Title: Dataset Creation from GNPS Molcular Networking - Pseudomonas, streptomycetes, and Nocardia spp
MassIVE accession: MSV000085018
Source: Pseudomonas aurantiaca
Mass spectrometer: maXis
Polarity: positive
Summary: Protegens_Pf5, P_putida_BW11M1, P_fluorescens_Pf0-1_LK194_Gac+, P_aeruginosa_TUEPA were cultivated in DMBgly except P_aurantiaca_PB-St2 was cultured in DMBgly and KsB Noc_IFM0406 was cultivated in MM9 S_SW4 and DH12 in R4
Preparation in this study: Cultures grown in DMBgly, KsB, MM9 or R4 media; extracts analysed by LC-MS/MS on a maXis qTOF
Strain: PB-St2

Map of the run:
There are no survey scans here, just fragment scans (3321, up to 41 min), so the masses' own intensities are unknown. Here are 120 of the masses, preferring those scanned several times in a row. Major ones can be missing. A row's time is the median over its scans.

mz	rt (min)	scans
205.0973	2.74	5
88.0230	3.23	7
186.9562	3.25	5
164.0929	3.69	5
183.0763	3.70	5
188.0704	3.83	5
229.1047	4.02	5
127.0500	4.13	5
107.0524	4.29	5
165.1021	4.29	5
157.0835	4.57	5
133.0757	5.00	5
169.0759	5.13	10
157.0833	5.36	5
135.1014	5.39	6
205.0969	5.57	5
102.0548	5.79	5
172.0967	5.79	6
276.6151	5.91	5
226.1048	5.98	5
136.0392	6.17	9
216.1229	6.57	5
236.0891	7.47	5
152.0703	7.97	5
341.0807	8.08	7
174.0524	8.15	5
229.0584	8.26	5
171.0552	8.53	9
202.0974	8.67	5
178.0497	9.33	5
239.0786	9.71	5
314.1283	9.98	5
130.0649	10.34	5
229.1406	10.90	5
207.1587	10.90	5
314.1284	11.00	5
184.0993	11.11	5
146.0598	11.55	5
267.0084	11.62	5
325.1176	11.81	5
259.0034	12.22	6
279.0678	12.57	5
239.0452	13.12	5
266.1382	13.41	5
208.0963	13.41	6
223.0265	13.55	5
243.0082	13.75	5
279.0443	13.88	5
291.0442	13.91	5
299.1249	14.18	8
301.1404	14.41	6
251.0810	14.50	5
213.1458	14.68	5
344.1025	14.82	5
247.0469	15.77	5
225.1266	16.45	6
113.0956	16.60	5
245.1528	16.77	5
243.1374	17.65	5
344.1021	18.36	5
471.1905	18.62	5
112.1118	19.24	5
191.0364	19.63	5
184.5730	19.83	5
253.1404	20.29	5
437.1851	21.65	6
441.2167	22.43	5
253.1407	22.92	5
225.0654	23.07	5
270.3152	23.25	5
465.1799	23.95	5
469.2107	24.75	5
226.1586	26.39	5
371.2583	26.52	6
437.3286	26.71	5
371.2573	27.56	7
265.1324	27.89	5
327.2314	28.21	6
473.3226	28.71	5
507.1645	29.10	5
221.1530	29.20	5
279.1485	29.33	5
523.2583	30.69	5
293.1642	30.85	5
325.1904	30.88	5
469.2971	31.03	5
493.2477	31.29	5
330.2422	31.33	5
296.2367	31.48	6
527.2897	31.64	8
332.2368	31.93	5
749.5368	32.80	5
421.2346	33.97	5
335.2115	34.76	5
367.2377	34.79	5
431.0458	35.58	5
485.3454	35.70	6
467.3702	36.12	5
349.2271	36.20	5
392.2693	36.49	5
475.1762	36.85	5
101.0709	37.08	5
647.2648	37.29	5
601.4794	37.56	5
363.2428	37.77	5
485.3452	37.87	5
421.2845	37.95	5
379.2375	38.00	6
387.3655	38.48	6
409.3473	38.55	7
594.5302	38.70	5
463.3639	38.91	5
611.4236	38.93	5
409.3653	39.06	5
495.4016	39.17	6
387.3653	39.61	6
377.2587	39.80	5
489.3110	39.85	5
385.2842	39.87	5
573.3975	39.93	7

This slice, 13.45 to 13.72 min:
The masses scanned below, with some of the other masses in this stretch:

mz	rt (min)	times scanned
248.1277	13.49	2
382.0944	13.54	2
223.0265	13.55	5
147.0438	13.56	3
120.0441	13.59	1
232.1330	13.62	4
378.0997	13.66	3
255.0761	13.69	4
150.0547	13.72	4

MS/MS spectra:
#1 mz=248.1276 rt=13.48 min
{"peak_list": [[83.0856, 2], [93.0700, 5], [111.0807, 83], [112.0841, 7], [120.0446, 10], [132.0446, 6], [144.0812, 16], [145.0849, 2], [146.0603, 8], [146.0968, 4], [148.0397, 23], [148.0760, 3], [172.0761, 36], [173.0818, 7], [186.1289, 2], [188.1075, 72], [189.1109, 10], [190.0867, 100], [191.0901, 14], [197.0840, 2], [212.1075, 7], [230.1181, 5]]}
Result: Ion C14H18NO3+, likely [M+H]+ of C14H17NO3; structure open.
Fragment ions:
230.1181 C14H16NO2+ (H2O lost)
212.1075 C14H14NO+ (2 H2O lost)
190.0867 C11H12NO2+ (C3H6O lost)
188.1075 C12H14NO+ (C2H4O2 lost)
172.0761 C11H10NO+ (C3H8O2 lost)
148.0397 C8H6NO2+
146.0968 C10H12N+
146.0603 C9H8NO+
144.0812 C10H10N+
132.0446 C8H6NO+
120.0446 C7H6NO+
111.0807 C7H11O+
93.0700 C7H9+

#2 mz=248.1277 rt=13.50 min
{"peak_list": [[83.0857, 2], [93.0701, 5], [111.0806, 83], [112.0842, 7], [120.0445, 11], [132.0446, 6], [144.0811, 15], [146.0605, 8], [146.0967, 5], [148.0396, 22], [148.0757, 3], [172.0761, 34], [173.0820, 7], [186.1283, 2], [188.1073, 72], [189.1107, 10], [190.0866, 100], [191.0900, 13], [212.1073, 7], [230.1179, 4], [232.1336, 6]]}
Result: Ion C14H18NO3+, likely [M+H]+ of C14H17NO3; structure open.
Fragment ions:
212.1073 C14H14NO+ (2 H2O lost)
190.0866 C11H12NO2+ (C3H6O lost)
188.1073 C12H14NO+ (C2H4O2 lost)
172.0761 C11H10NO+ (C3H8O2 lost)
148.0396 C8H6NO2+
146.0967 C10H12N+
146.0605 C9H8NO+
144.0811 C10H10N+
132.0446 C8H6NO+
120.0445 C7H6NO+
111.0806 C7H11O+
93.0701 C7H9+

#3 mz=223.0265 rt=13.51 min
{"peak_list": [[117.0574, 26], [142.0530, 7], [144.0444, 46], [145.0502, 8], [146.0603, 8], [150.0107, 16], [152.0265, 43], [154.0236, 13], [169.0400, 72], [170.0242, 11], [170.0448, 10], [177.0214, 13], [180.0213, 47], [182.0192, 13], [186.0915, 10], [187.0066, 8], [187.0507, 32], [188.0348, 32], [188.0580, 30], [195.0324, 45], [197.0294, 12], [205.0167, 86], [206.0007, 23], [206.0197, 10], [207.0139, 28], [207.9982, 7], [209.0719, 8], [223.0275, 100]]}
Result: Ion C10H8ClN2O2+, likely [M+H]+ of C10H7ClN2O2; structure open.
Fragment ions:
223.0275 C10H8ClN2O2+ (precursor)
206.0007 C10H5ClNO2+ (NH3 lost)
205.0167 C10H6ClN2O+ (H2O lost)
195.0324 C9H8ClN2O+ (CO lost)
188.0580 C10H8N2O2+•
187.0507 C10H7N2O2+ (HCl lost)
180.0213 C9H7ClNO+ (HNCO lost)
177.0214 C9H6ClN2+ (CH2O2 lost)
170.0242 C7H7ClN2O+•
152.0265 C8H7ClN+ (C2HNO2 lost)
150.0107 C8H5ClN+ (C2H3NO2 lost)
146.0603 C9H8NO+ (CClNO lost)
144.0444 C9H6NO+ (CH2ClNO lost)
117.0574 C8H7N+•

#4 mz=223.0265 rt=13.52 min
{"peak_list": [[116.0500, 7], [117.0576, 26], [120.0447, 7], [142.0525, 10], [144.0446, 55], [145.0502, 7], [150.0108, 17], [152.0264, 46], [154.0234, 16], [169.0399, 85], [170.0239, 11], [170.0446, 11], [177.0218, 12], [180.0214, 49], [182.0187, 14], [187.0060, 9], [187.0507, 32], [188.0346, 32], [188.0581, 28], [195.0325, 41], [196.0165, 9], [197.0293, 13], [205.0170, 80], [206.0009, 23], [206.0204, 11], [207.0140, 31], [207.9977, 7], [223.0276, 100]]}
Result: Ion C10H8ClN2O2+, likely [M+H]+ of C10H7ClN2O2; structure open.
Fragment ions:
223.0276 C10H8ClN2O2+ (precursor)
206.0009 C10H5ClNO2+ (NH3 lost)
205.0170 C10H6ClN2O+ (H2O lost)
196.0165 C9H7ClNO2+ (HCN lost)
195.0325 C9H8ClN2O+ (CO lost)
188.0581 C10H8N2O2+•
187.0507 C10H7N2O2+ (HCl lost)
180.0214 C9H7ClNO+ (HNCO lost)
177.0218 C9H6ClN2+ (CH2O2 lost)
170.0239 C7H7ClN2O+•
152.0264 C8H7ClN+ (C2HNO2 lost)
150.0108 C8H5ClN+ (C2H3NO2 lost)
144.0446 C9H6NO+ (CH2ClNO lost)
142.0525 C9H6N2+•
120.0447 C7H6NO+
117.0576 C8H7N+•
116.0500 C8H6N+

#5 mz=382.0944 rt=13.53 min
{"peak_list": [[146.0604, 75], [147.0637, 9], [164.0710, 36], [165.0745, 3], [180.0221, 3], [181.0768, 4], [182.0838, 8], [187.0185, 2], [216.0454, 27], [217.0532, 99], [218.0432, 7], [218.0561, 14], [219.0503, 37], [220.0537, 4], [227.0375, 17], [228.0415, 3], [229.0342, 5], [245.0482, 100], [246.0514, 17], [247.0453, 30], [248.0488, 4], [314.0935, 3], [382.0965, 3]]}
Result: Ion C20H17ClN3O3+, likely [M+H]+ of C20H16ClN3O3; structure open.
Fragment ions:
382.0965 C20H17ClN3O3+ (precursor)
245.0482 C13H10ClN2O+
227.0375 C13H8ClN2+
217.0532 C12H10ClN2+
164.0710 C9H10NO2+
146.0604 C9H8NO+

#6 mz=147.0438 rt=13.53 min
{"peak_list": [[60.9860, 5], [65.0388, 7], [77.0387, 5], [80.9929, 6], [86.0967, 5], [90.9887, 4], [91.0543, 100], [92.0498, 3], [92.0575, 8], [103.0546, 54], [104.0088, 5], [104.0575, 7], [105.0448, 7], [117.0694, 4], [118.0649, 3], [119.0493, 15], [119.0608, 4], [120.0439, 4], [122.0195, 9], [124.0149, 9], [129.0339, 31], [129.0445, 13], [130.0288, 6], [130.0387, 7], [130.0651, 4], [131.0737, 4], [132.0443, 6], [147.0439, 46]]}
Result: Ion formula C9H7O2+; adduct and structure open.
Fragment ions:
147.0439 C9H7O2+ (precursor)
129.0339 C9H5O+ (H2O lost)
119.0493 C8H7O+ (CO lost)
103.0546 C8H7+ (CO2 lost)
91.0543 C7H7+ (C2O2 lost)
77.0387 C6H5+ (C3H2O2 lost)
65.0388 C5H5+ (C4H2O2 lost)

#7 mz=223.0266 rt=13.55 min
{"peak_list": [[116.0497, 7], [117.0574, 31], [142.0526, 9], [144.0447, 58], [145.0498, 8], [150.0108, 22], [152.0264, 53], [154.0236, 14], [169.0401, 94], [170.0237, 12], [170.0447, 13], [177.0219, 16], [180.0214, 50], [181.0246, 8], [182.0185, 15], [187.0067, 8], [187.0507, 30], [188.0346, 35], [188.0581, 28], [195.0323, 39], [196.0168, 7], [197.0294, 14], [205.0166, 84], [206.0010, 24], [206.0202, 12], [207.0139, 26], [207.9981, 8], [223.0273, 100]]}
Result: Ion C10H8ClN2O2+, likely [M+H]+ of C10H7ClN2O2; structure open.
Fragment ions:
223.0273 C10H8ClN2O2+ (precursor)
206.0010 C10H5ClNO2+ (NH3 lost)
205.0166 C10H6ClN2O+ (H2O lost)
196.0168 C9H7ClNO2+ (HCN lost)
195.0323 C9H8ClN2O+ (CO lost)
188.0581 C10H8N2O2+•
187.0507 C10H7N2O2+ (HCl lost)
180.0214 C9H7ClNO+ (HNCO lost)
177.0219 C9H6ClN2+ (CH2O2 lost)
170.0237 C7H7ClN2O+•
152.0264 C8H7ClN+ (C2HNO2 lost)
150.0108 C8H5ClN+ (C2H3NO2 lost)
144.0447 C9H6NO+ (CH2ClNO lost)
117.0574 C8H7N+•
116.0497 C8H6N+

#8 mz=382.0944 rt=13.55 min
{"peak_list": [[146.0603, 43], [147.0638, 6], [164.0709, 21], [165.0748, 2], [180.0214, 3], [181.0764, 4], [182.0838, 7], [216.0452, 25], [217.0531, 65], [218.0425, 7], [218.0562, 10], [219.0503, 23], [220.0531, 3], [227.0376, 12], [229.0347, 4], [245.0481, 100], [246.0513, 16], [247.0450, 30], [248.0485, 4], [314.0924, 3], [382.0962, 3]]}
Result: Ion C20H17ClN3O3+, likely [M+H]+ of C20H16ClN3O3; structure open.
Fragment ions:
382.0962 C20H17ClN3O3+ (precursor)
245.0481 C13H10ClN2O+
227.0376 C13H8ClN2+
217.0531 C12H10ClN2+
164.0709 C9H10NO2+
146.0603 C9H8NO+

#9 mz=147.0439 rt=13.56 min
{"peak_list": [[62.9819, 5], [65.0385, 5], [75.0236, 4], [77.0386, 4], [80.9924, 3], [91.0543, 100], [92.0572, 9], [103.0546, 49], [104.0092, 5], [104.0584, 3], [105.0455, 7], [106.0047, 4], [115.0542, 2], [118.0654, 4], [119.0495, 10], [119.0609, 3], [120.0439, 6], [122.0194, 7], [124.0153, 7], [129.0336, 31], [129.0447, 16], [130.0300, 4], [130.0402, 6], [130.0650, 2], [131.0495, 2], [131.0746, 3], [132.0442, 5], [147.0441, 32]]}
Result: Ion formula C9H7O2+; adduct and structure open.
Fragment ions:
147.0441 C9H7O2+ (precursor)
129.0336 C9H5O+ (H2O lost)
119.0495 C8H7O+ (CO lost)
103.0546 C8H7+ (CO2 lost)
91.0543 C7H7+ (C2O2 lost)
65.0385 C5H5+ (C4H2O2 lost)

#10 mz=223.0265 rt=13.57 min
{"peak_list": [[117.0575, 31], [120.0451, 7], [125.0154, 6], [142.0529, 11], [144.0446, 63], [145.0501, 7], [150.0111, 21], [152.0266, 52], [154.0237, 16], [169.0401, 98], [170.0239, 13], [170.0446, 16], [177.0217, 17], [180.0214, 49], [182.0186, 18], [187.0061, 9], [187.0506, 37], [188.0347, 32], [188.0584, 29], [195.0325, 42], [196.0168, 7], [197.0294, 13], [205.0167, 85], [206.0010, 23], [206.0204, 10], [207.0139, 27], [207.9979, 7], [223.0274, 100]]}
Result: Ion C10H8ClN2O2+, likely [M+H]+ of C10H7ClN2O2; structure open.
Fragment ions:
223.0274 C10H8ClN2O2+ (precursor)
206.0010 C10H5ClNO2+ (NH3 lost)
205.0167 C10H6ClN2O+ (H2O lost)
196.0168 C9H7ClNO2+ (HCN lost)
195.0325 C9H8ClN2O+ (CO lost)
188.0584 C10H8N2O2+•
187.0506 C10H7N2O2+ (HCl lost)
180.0214 C9H7ClNO+ (HNCO lost)
177.0217 C9H6ClN2+ (CH2O2 lost)
170.0239 C7H7ClN2O+•
152.0266 C8H7ClN+ (C2HNO2 lost)
150.0111 C8H5ClN+ (C2H3NO2 lost)
144.0446 C9H6NO+ (CH2ClNO lost)
142.0529 C9H6N2+•
125.0154 C7H6Cl+ (C3H2N2O2 lost)
120.0451 C7H6NO+
117.0575 C8H7N+•

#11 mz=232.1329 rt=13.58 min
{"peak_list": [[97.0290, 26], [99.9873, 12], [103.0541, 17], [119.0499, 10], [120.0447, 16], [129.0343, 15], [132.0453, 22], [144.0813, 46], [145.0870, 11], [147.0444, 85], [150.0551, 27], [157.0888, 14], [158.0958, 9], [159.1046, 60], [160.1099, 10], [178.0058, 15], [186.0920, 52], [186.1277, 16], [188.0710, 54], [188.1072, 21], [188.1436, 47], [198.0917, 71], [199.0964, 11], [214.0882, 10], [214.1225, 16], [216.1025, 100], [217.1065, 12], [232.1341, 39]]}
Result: Ion C14H18NO2+, likely [M+H]+ of C14H17NO2; structure open.
Fragment ions:
232.1341 C14H18NO2+ (precursor)
216.1025 C13H14NO2+ (CH4 lost)
214.1225 C14H16NO+ (H2O lost)
198.0917 C13H12NO+
188.1436 C13H18N+ (CO2 lost)
188.1072 C12H14NO+ (C2H4O lost)
188.0710 C11H10NO2+ (C3H8 lost)
186.1277 C13H16N+ (CH2O2 lost)
186.0920 C12H12NO+ (C2H6O lost)
159.1046 C11H13N+•
158.0958 C11H12N+ (C3H6O2 lost)
157.0888 C11H11N+•
150.0551 C8H8NO2+ (C6H10 lost)
147.0444 C9H7O2+ (C5H11N lost)
144.0813 C10H10N+ (C4H8O2 lost)
132.0453 C8H6NO+
129.0343 C9H5O+
120.0447 C7H6NO+
119.0499 C8H7O+
103.0541 C8H7+
97.0290 C5H5O2+

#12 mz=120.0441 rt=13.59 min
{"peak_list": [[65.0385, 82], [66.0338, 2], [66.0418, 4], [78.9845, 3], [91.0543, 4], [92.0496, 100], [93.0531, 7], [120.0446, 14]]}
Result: Ion formula C7H6NO+; adduct and structure open.
Fragment ions:
120.0446 C7H6NO+ (precursor)
92.0496 C6H6N+ (CO lost)
65.0385 C5H5+ (C2HNO lost)

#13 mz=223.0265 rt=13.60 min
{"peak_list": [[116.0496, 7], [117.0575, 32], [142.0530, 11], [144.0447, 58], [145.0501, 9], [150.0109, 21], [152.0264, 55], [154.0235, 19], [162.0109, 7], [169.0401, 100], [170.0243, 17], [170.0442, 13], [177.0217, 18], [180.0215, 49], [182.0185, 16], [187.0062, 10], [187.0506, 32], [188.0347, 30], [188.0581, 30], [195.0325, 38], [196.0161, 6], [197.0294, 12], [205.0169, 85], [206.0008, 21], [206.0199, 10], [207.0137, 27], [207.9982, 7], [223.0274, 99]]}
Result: Ion C10H8ClN2O2+, likely [M+H]+ of C10H7ClN2O2; structure open.
Fragment ions:
223.0274 C10H8ClN2O2+ (precursor)
206.0008 C10H5ClNO2+ (NH3 lost)
205.0169 C10H6ClN2O+ (H2O lost)
196.0161 C9H7ClNO2+ (HCN lost)
195.0325 C9H8ClN2O+ (CO lost)
188.0581 C10H8N2O2+•
187.0506 C10H7N2O2+ (HCl lost)
180.0215 C9H7ClNO+ (HNCO lost)
177.0217 C9H6ClN2+ (CH2O2 lost)
170.0243 C7H7ClN2O+•
162.0109 C9H5ClN+ (CH3NO2 lost)
152.0264 C8H7ClN+ (C2HNO2 lost)
150.0109 C8H5ClN+ (C2H3NO2 lost)
144.0447 C9H6NO+ (CH2ClNO lost)
142.0530 C9H6N2+•
117.0575 C8H7N+•
116.0496 C8H6N+

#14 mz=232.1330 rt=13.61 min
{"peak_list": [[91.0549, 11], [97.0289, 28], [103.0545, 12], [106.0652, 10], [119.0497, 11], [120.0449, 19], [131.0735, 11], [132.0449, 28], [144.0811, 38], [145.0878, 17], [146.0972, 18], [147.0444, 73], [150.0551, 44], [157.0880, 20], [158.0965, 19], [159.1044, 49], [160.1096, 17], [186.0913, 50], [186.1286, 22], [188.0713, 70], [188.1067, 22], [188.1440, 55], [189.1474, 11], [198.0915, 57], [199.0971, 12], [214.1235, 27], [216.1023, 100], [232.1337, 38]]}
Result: Ion formula C14H18NO2+; adduct and structure open.
Fragment ions:
232.1337 C14H18NO2+ (precursor)
216.1023 C13H14NO2+ (CH4 lost)
214.1235 C14H16NO+ (H2O lost)
198.0915 C13H12NO+
188.1440 C13H18N+ (CO2 lost)
188.1067 C12H14NO+ (C2H4O lost)
188.0713 C11H10NO2+ (C3H8 lost)
186.1286 C13H16N+ (CH2O2 lost)
186.0913 C12H12NO+ (C2H6O lost)
159.1044 C11H13N+•
158.0965 C11H12N+ (C3H6O2 lost)
157.0880 C11H11N+•
150.0551 C8H8NO2+ (C6H10 lost)
147.0444 C9H7O2+ (C5H11N lost)
146.0972 C10H12N+ (C4H6O2 lost)
145.0878 C10H11N+•
144.0811 C10H10N+ (C4H8O2 lost)
132.0449 C8H6NO+
131.0735 C9H9N+•
120.0449 C7H6NO+
119.0497 C8H7O+
106.0652 C7H8N+
103.0545 C8H7+
97.0289 C5H5O2+
91.0549 C7H7+

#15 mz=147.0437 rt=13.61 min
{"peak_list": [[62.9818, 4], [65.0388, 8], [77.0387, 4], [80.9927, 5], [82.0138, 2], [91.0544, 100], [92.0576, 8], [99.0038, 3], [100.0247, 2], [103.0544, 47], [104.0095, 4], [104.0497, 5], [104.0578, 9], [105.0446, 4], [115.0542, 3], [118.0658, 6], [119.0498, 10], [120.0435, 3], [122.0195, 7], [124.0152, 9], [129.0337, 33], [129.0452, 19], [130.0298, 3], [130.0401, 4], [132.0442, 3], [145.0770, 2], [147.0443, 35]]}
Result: Ion formula C9H7O2+; adduct and structure open.
Fragment ions:
147.0443 C9H7O2+ (precursor)
129.0337 C9H5O+ (H2O lost)
119.0498 C8H7O+ (CO lost)
103.0544 C8H7+ (CO2 lost)
91.0544 C7H7+ (C2O2 lost)
77.0387 C6H5+ (C3H2O2 lost)
65.0388 C5H5+ (C4H2O2 lost)

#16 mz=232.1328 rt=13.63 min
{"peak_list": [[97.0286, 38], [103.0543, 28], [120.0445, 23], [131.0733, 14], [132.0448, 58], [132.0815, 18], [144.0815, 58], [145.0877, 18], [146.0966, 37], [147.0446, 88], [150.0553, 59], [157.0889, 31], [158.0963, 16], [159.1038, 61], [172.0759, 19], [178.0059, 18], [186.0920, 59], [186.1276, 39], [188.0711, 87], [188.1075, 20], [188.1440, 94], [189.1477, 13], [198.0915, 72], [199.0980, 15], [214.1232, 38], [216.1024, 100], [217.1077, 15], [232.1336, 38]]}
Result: Ion formula C14H18NO2+; adduct and structure open.
Fragment ions:
232.1336 C14H18NO2+ (precursor)
216.1024 C13H14NO2+ (CH4 lost)
214.1232 C14H16NO+ (H2O lost)
198.0915 C13H12NO+
188.1440 C13H18N+ (CO2 lost)
188.1075 C12H14NO+ (C2H4O lost)
188.0711 C11H10NO2+ (C3H8 lost)
186.1276 C13H16N+ (CH2O2 lost)
186.0920 C12H12NO+ (C2H6O lost)
172.0759 C11H10NO+ (C3H8O lost)
159.1038 C11H13N+•
158.0963 C11H12N+ (C3H6O2 lost)
157.0889 C11H11N+•
150.0553 C8H8NO2+ (C6H10 lost)
147.0446 C9H7O2+ (C5H11N lost)
146.0966 C10H12N+ (C4H6O2 lost)
144.0815 C10H10N+ (C4H8O2 lost)
132.0815 C9H10N+
132.0448 C8H6NO+
131.0733 C9H9N+•
120.0445 C7H6NO+
103.0543 C8H7+
97.0286 C5H5O2+

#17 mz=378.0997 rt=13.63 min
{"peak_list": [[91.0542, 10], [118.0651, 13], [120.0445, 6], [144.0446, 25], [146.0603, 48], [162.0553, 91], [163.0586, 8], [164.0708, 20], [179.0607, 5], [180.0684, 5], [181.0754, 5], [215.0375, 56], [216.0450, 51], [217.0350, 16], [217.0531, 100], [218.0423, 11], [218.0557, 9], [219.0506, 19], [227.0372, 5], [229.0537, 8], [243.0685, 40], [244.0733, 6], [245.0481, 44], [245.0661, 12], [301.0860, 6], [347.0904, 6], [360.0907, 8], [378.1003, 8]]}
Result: Reads as calcium adduct ion (CaC17H22O7+).

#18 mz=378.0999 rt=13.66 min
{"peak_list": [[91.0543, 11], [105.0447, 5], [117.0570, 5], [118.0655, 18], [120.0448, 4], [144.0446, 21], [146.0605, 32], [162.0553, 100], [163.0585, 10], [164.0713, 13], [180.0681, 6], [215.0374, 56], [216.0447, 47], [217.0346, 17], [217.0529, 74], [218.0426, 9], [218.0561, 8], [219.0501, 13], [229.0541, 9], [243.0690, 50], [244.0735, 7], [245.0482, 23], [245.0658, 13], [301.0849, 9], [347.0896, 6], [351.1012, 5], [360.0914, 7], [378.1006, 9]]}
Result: Reads as calcium adduct ion (CaC17H22O7+).

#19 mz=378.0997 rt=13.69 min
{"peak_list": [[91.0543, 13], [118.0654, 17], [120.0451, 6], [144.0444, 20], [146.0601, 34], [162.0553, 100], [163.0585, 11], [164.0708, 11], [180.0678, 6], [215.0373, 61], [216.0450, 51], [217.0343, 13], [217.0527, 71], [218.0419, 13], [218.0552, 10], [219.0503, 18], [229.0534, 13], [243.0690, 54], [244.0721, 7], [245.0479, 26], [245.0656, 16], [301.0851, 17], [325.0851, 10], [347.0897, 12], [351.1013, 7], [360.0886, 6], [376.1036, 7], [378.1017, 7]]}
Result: Reads as calcium adduct ion (CaC17H22O7+).

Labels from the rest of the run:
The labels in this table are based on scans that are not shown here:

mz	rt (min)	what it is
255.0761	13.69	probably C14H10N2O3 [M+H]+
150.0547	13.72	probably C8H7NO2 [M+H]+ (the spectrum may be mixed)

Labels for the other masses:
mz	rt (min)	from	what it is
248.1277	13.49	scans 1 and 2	probably C14H17NO3 [M+H]+
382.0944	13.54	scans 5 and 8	probably C20H16ClN3O3 [M+H]+
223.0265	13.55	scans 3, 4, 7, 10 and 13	probably C10H7ClN2O2 [M+H]+
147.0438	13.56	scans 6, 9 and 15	C9H7O2+
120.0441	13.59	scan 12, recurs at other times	C7H6NO+ (perhaps background, or a peak's tail)
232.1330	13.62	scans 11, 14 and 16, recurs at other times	probably C14H17NO2 [M+H]+ (perhaps background, or a peak's tail)
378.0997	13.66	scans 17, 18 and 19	probably a calcium adduct ion